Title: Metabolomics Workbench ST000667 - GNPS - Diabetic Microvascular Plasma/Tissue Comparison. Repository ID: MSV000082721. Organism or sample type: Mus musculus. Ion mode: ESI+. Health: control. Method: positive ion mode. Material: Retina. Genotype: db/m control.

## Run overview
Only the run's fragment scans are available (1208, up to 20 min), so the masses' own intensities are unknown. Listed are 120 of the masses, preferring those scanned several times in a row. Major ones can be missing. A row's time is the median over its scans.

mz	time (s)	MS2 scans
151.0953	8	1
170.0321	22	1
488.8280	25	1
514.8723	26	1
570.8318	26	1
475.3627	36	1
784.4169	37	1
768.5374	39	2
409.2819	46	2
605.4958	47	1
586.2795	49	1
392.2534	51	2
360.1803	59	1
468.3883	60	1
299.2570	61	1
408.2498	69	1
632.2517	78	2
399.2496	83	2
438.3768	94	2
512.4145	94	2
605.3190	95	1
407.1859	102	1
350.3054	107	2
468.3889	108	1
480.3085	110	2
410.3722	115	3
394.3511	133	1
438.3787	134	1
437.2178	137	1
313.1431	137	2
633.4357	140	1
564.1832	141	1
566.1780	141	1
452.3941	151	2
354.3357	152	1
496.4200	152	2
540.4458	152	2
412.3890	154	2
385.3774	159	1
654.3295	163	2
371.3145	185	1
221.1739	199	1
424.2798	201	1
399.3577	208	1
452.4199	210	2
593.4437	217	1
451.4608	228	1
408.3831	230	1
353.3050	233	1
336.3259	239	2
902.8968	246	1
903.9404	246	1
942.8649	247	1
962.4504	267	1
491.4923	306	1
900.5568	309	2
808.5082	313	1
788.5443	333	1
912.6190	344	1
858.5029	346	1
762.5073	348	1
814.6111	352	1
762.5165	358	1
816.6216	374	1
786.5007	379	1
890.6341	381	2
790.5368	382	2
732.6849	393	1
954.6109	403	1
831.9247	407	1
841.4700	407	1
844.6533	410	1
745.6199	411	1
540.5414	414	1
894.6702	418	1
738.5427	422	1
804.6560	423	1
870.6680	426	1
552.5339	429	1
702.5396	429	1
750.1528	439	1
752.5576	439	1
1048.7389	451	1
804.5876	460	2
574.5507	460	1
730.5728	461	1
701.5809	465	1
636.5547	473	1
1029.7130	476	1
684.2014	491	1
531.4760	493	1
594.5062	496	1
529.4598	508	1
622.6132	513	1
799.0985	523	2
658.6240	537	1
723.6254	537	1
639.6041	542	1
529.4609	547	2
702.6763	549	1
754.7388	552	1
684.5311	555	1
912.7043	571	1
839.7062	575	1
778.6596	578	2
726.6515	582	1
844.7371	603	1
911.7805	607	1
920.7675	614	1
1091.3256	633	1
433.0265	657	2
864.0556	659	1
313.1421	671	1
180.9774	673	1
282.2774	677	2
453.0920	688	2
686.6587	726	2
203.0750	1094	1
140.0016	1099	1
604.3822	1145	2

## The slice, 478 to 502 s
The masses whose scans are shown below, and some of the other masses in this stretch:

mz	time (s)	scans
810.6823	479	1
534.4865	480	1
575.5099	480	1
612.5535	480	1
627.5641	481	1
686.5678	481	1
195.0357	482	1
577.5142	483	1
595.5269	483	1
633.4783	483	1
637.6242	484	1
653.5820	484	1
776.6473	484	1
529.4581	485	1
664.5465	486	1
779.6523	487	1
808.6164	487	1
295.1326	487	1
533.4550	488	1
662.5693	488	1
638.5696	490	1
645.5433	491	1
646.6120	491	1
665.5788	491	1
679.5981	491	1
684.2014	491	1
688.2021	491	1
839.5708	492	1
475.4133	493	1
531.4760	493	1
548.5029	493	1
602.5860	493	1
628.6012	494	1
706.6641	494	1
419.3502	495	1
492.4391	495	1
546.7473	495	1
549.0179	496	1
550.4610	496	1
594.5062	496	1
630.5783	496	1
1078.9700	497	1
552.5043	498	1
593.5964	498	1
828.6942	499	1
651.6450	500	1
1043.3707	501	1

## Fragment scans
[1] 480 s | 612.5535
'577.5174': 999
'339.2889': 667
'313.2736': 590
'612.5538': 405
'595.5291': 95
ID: DG 16:0_18:1, C37H70O5, [M+NH4]+; diacylglycerol by its class-specific fragments.
Fragment ions:
m/z 313.2736 C19H37O3+
m/z 339.2889 C21H39O3+
m/z 577.5174 C37H69O4+
m/z 595.5291 C37H71O5+
m/z 612.5538 C37H74NO5+ precursor

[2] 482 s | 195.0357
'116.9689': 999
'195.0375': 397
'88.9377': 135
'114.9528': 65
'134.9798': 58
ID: Reads as inorganic or metal-containing ion.

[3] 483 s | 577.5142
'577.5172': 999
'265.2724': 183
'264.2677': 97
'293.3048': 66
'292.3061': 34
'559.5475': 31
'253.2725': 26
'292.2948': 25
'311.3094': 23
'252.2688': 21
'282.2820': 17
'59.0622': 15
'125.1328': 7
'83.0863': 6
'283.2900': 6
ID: Best ion formula, uncertain: C37H69O4+. This ion alone may not settle the call.

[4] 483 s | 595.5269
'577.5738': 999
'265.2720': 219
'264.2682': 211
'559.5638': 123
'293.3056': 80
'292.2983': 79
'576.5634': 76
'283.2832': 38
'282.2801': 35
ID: Appears at about the same time as scan 1, and the two masses fit one molecule, C37H70O5, as [M+NH4]+ there and [M+H]+ here. The ion is then C37H71O5+.

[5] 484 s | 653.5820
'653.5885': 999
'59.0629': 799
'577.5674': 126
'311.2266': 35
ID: Composition C39H77N2O5+; not identified further. This ion alone may not settle the call.

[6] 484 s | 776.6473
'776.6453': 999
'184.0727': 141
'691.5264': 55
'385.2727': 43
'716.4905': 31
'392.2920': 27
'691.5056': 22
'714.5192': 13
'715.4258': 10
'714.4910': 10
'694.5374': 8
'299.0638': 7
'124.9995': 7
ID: ether phosphatidylcholine; PC O-36:0; C44H90NO7P; [M+H]+.
Fragment ions:
m/z 124.9995 C2H6O4P+
m/z 184.0727 C5H15NO4P+
m/z 776.6453 C44H91NO7P+ precursor

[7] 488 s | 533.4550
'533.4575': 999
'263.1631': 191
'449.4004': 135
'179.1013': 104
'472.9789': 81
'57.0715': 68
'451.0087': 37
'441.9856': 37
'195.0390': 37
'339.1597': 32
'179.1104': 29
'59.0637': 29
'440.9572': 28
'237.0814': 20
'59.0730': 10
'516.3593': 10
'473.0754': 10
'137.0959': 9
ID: Best ion formula, uncertain: C34H61O4+. This scan alone may not settle the call.

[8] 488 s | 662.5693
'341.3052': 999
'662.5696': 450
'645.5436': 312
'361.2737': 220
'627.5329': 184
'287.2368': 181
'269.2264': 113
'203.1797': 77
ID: Level 3: DG 18:0_20:4 | C41H72O5 | [M+NH4]+.
Fragment ions:
m/z 203.1797 C15H23+
m/z 269.2264 C20H29+
m/z 287.2368 C20H31O+
m/z 341.3052 C21H41O3+
m/z 361.2737 C23H37O3+
m/z 627.5329 C41H71O4+
m/z 645.5436 C41H73O5+
m/z 662.5696 C41H76NO5+ precursor

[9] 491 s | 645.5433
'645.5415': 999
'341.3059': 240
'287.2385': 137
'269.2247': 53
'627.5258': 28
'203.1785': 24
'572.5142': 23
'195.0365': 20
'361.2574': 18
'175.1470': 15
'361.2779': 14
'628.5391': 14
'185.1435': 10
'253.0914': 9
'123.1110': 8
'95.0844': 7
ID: Comes out with scan 8, and the two masses fit one molecule, C41H72O5, as [M+NH4]+ there and [M+H]+ here. So this ion is probably C41H73O5+.
Fragment ions:
m/z 175.1470 C13H19+
m/z 203.1785 C15H23+
m/z 269.2247 C20H29+
m/z 287.2385 C20H31O+
m/z 341.3059 C21H41O3+
m/z 645.5415 C41H73O5+ precursor

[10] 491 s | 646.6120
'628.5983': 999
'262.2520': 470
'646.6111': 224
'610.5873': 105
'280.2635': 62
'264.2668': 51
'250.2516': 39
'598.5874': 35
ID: C42H80NO3+; most likely C42H79NO3 as [M+H]+. No structure assigned.
Fragment ions:
m/z 262.2520 C18H32N+
m/z 264.2668 C18H34N+
m/z 280.2635 C18H34NO+
m/z 628.5983 C42H78NO2+
m/z 646.6111 C42H80NO3+ precursor

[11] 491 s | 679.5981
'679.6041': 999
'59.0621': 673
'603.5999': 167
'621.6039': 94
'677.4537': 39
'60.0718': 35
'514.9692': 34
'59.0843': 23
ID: Composition C41H79N2O5+; not identified further. This ion alone may not settle the call.

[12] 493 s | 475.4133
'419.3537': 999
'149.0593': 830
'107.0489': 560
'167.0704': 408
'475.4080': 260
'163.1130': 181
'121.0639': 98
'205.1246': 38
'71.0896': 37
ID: [M+H]+ of C31H54O3; a weak lead is octadecyl 3-(3-tert-butyl-4-hydroxyphenyl)propanoate, CCCCCCCCCCCCCCCCCCOC(=O)CCc1ccc(O)c(C(C)(C)C)c1 or something close to it.
Fragment ions:
m/z 107.0489 C7H7O+
m/z 121.0639 C8H9O+
m/z 149.0593 C9H9O2+
m/z 167.0704 C9H11O3+
m/z 419.3537 C27H47O3+

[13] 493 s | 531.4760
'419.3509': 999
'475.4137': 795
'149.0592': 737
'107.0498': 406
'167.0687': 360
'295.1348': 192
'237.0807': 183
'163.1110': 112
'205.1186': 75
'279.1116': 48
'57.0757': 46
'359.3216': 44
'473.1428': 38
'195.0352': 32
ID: Likely Irganox 1076, CCCCCCCCCCCCCCCCCCOC(=O)CCc1cc(C(C)(C)C)c(O)c(C(C)(C)C)c1 or a close isomer (C35H62O3, [M+H]+).
Fragment ions:
m/z 107.0498 C7H7O+
m/z 149.0592 C9H9O2+
m/z 163.1110 C11H15O+
m/z 419.3509 C27H47O3+
m/z 475.4137 C31H55O3+

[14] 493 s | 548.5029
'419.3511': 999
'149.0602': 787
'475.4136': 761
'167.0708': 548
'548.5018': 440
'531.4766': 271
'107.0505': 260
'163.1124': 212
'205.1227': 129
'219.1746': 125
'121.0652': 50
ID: Appears at about the same time as scan 13, and the two masses fit one molecule, C35H62O3, as [M+H]+ there and [M+NH4]+ here. The ion is then C35H66NO3+.
Fragment ions:
m/z 121.0652 C8H9O+
m/z 149.0602 C9H9O2+
m/z 163.1124 C11H15O+
m/z 167.0708 C9H11O3+
m/z 205.1227 C13H17O2+
m/z 219.1746 C15H23O+
m/z 419.3511 C27H47O3+
m/z 475.4136 C31H55O3+
m/z 531.4766 C35H63O3+
m/z 548.5018 C35H66NO3+ precursor

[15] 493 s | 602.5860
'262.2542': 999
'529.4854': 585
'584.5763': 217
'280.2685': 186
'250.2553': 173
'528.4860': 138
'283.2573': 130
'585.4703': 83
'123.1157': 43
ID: A weak lead: Cer 40:2;O2, C40H77NO3, [M+H-H2O]+. This scan alone may not settle the call.
Fragment ions:
m/z 123.1157 C9H15+
m/z 262.2542 C18H32N+
m/z 584.5763 C40H74NO+

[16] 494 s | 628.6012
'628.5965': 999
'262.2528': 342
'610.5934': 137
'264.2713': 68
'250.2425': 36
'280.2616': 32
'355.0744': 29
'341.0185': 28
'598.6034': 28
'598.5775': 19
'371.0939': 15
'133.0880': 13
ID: Elutes with scan 10, and together they fit one molecule, C42H79NO3, as [M+H]+ there and [M+H-H2O]+ here. Without that clue: Losses from the precursor: H2O to 610.5934. Ranked ion formulas (unconfirmed): C42H78NO2+ 0.93. Under C42H78NO2+: assigned product ions: 610.5934 C42H76NO+, 280.2616 C18H34NO+, 262.2528 C18H32N+. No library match.

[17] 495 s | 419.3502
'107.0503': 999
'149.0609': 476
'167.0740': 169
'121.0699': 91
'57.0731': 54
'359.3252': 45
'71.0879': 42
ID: Composition C27H47O3+; not identified further. This scan alone may not settle the call.

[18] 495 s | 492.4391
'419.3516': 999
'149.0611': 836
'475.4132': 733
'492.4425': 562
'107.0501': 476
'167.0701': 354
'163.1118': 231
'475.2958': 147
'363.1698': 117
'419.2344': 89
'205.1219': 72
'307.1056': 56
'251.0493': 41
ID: Elutes with scan 12, and the two masses fit one molecule, C31H54O3, as [M+H]+ there and [M+NH4]+ here. [M+NH4]+ of C31H54O3; a weak lead is octadecyl 3-(3-tert-butyl-4-hydroxyphenyl)propanoate, CCCCCCCCCCCCCCCCCCOC(=O)CCc1ccc(O)c(C(C)(C)C)c1 or something close to it.
Chance of each structure for C31H54O3 [M+NH4]+:
41% octadecyl 3-(3-tert-butyl-4-hydroxyphenyl)propanoate, CCCCCCCCCCCCCCCCCCOC(=O)CCc1ccc(O)c(C(C)(C)C)c1
10% tetradecyl 3-(3,5-ditert-butyl-4-hydroxyphenyl)propanoate, CCCCCCCCCCCCCCOC(=O)CCc1cc(C(C)(C)C)c(O)c(C(C)(C)C)c1
7% octadecan-2-yl 3-(3-tert-butyl-4-hydroxyphenyl)propanoate, CCCCCCCCCCCCCCCCC(C)OC(=O)CCc1ccc(O)c(C(C)(C)C)c1
5% octadecyl 3-(2-tert-butyl-4-hydroxyphenyl)propanoate, CCCCCCCCCCCCCCCCCCOC(=O)CCc1ccc(O)cc1C(C)(C)C
37% none of these
Fragment ions:
m/z 107.0501 C7H7O+
m/z 163.1118 C11H15O+
m/z 167.0701 C9H11O3+
m/z 205.1219 C13H17O2+
m/z 419.3516 C27H47O3+
m/z 475.4132 C31H55O3+
m/z 492.4425 C31H58NO3+ precursor

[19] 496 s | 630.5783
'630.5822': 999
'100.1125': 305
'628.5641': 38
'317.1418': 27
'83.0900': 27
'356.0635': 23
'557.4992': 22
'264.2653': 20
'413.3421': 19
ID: Likely the lipid Cer 39:1;O2 (C39H77NO3, [M+Na]+). This ion alone may not settle the call.
Fragment ions:
m/z 100.1125 C6H14N+
m/z 264.2653 C16H35NNa+
m/z 630.5822 C39H77NNaO3+ precursor

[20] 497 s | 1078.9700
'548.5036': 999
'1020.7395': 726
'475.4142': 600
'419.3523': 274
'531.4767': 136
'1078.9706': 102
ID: Appears at about the same time as scan 13, and the two masses fit one molecule, C35H62O3, as [M+H]+ there and [2M+NH4]+ here. That would make the ion C70H128NO6+.

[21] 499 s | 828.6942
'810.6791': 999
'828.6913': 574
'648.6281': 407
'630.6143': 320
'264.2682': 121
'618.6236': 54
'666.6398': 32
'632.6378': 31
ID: C48H94NO9+; most likely C48H93NO9 as [M+H]+. No structure assigned. Likely class: Sphingolipids.
Fragment ions:
m/z 264.2682 C18H34N+
m/z 630.6143 C42H80NO2+
m/z 648.6281 C42H82NO3+
m/z 810.6791 C48H92NO8+
m/z 828.6913 C48H94NO9+ precursor

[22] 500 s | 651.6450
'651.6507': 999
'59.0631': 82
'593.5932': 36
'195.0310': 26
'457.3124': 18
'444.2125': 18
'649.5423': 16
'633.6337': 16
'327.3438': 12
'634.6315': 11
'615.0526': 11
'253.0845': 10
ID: Best ion formula, uncertain: C42H84NO3+. What was isolated is the M+1 isotope of that ion.

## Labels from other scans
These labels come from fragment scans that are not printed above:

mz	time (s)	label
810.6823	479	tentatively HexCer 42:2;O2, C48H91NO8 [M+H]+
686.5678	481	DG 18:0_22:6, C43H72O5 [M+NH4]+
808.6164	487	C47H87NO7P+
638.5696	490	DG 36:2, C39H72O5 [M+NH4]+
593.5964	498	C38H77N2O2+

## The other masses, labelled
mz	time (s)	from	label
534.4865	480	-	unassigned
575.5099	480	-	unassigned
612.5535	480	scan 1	DG 16:0_18:1, C37H70O5 [M+NH4]+
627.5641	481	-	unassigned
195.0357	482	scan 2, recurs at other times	probably an inorganic or metal-containing ion (perhaps background, or a peak's tail)
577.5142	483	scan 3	tentatively C37H69O4+
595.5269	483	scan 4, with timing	probably [M+H]+ of the molecule that gives 612.5535 (DG 16:0_18:1)
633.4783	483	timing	probably [M+K]+ of the molecule that gives 612.5535 (DG 16:0_18:1)
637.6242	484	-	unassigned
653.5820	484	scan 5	probably C39H77N2O5+
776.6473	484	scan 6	PC O-36:0, C44H90NO7P [M+H]+
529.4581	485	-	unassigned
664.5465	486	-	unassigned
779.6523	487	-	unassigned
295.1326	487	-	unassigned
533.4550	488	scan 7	tentatively C34H61O4+
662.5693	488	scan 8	DG 18:0_20:4, C41H72O5 [M+NH4]+
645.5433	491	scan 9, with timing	probably [M+H]+ of the molecule that gives 662.5693 (DG 18:0_20:4)
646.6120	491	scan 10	probably C42H79NO3 [M+H]+
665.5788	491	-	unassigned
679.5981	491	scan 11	probably C41H79N2O5+
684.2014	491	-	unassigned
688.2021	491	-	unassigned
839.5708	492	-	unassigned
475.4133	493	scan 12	tentatively octadecyl 3-(3-tert-butyl-4-hydroxyphenyl)propanoate or an isomer, C31H54O3 [M+H]+, usually a lab contaminant
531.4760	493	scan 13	likely Irganox 1076 or an isomer, C35H62O3 [M+H]+, usually a lab contaminant
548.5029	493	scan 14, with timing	probably [M+NH4]+ of the molecule that gives 531.4760 (likely Irganox 1076 or an isomer), usually a lab contaminant
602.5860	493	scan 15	tentatively Cer 40:2;O2, C40H77NO3 [M+H-H2O]+
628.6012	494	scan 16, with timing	probably [M+H-H2O]+ of the molecule that gives 646.6120 (C42H79NO3)
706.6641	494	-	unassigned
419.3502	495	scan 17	probably C27H47O3+
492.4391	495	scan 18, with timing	probably [M+NH4]+ of the molecule that gives 475.4133 (C31H54O3), usually a lab contaminant
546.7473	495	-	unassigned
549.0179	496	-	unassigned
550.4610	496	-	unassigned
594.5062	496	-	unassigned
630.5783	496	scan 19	likely Cer 39:1;O2, C39H77NO3 [M+Na]+
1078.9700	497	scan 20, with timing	probably [2M+NH4]+ of the molecule that gives 531.4760 (likely Irganox 1076 or an isomer), usually a lab contaminant
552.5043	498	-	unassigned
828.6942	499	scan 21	probably C48H93NO9 [M+H]+
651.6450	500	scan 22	perhaps an isotope peak of C42H84NO3+
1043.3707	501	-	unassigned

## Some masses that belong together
- At 480 s, 3 masses probably come from one molecule, DG 16:0_18:1 (C37H70O5): 612.5535 [M+NH4]+, 595.5269 [M+H]+ and 633.4783 [M+K]+.
- At 488 s, 2 masses probably come from one molecule, DG 18:0_20:4 (C41H72O5): 662.5693 [M+NH4]+ and 645.5433 [M+H]+.
- At 491 s, 2 masses probably come from one molecule, C42H79NO3: 646.6120 [M+H]+ and 628.6012 [M+H-H2O]+.
- At 493 s, 2 masses probably come from one molecule, tentatively octadecyl 3-(3-tert-butyl-4-hydroxyphenyl)propanoate or an isomer (C31H54O3), usually a lab contaminant: 475.4133 [M+H]+ and 492.4391 [M+NH4]+.
- At 493 s, 3 masses probably come from one molecule, likely Irganox 1076 or an isomer (C35H62O3), usually a lab contaminant: 531.4760 [M+H]+, 548.5029 [M+NH4]+ and 1078.9700 [2M+NH4]+.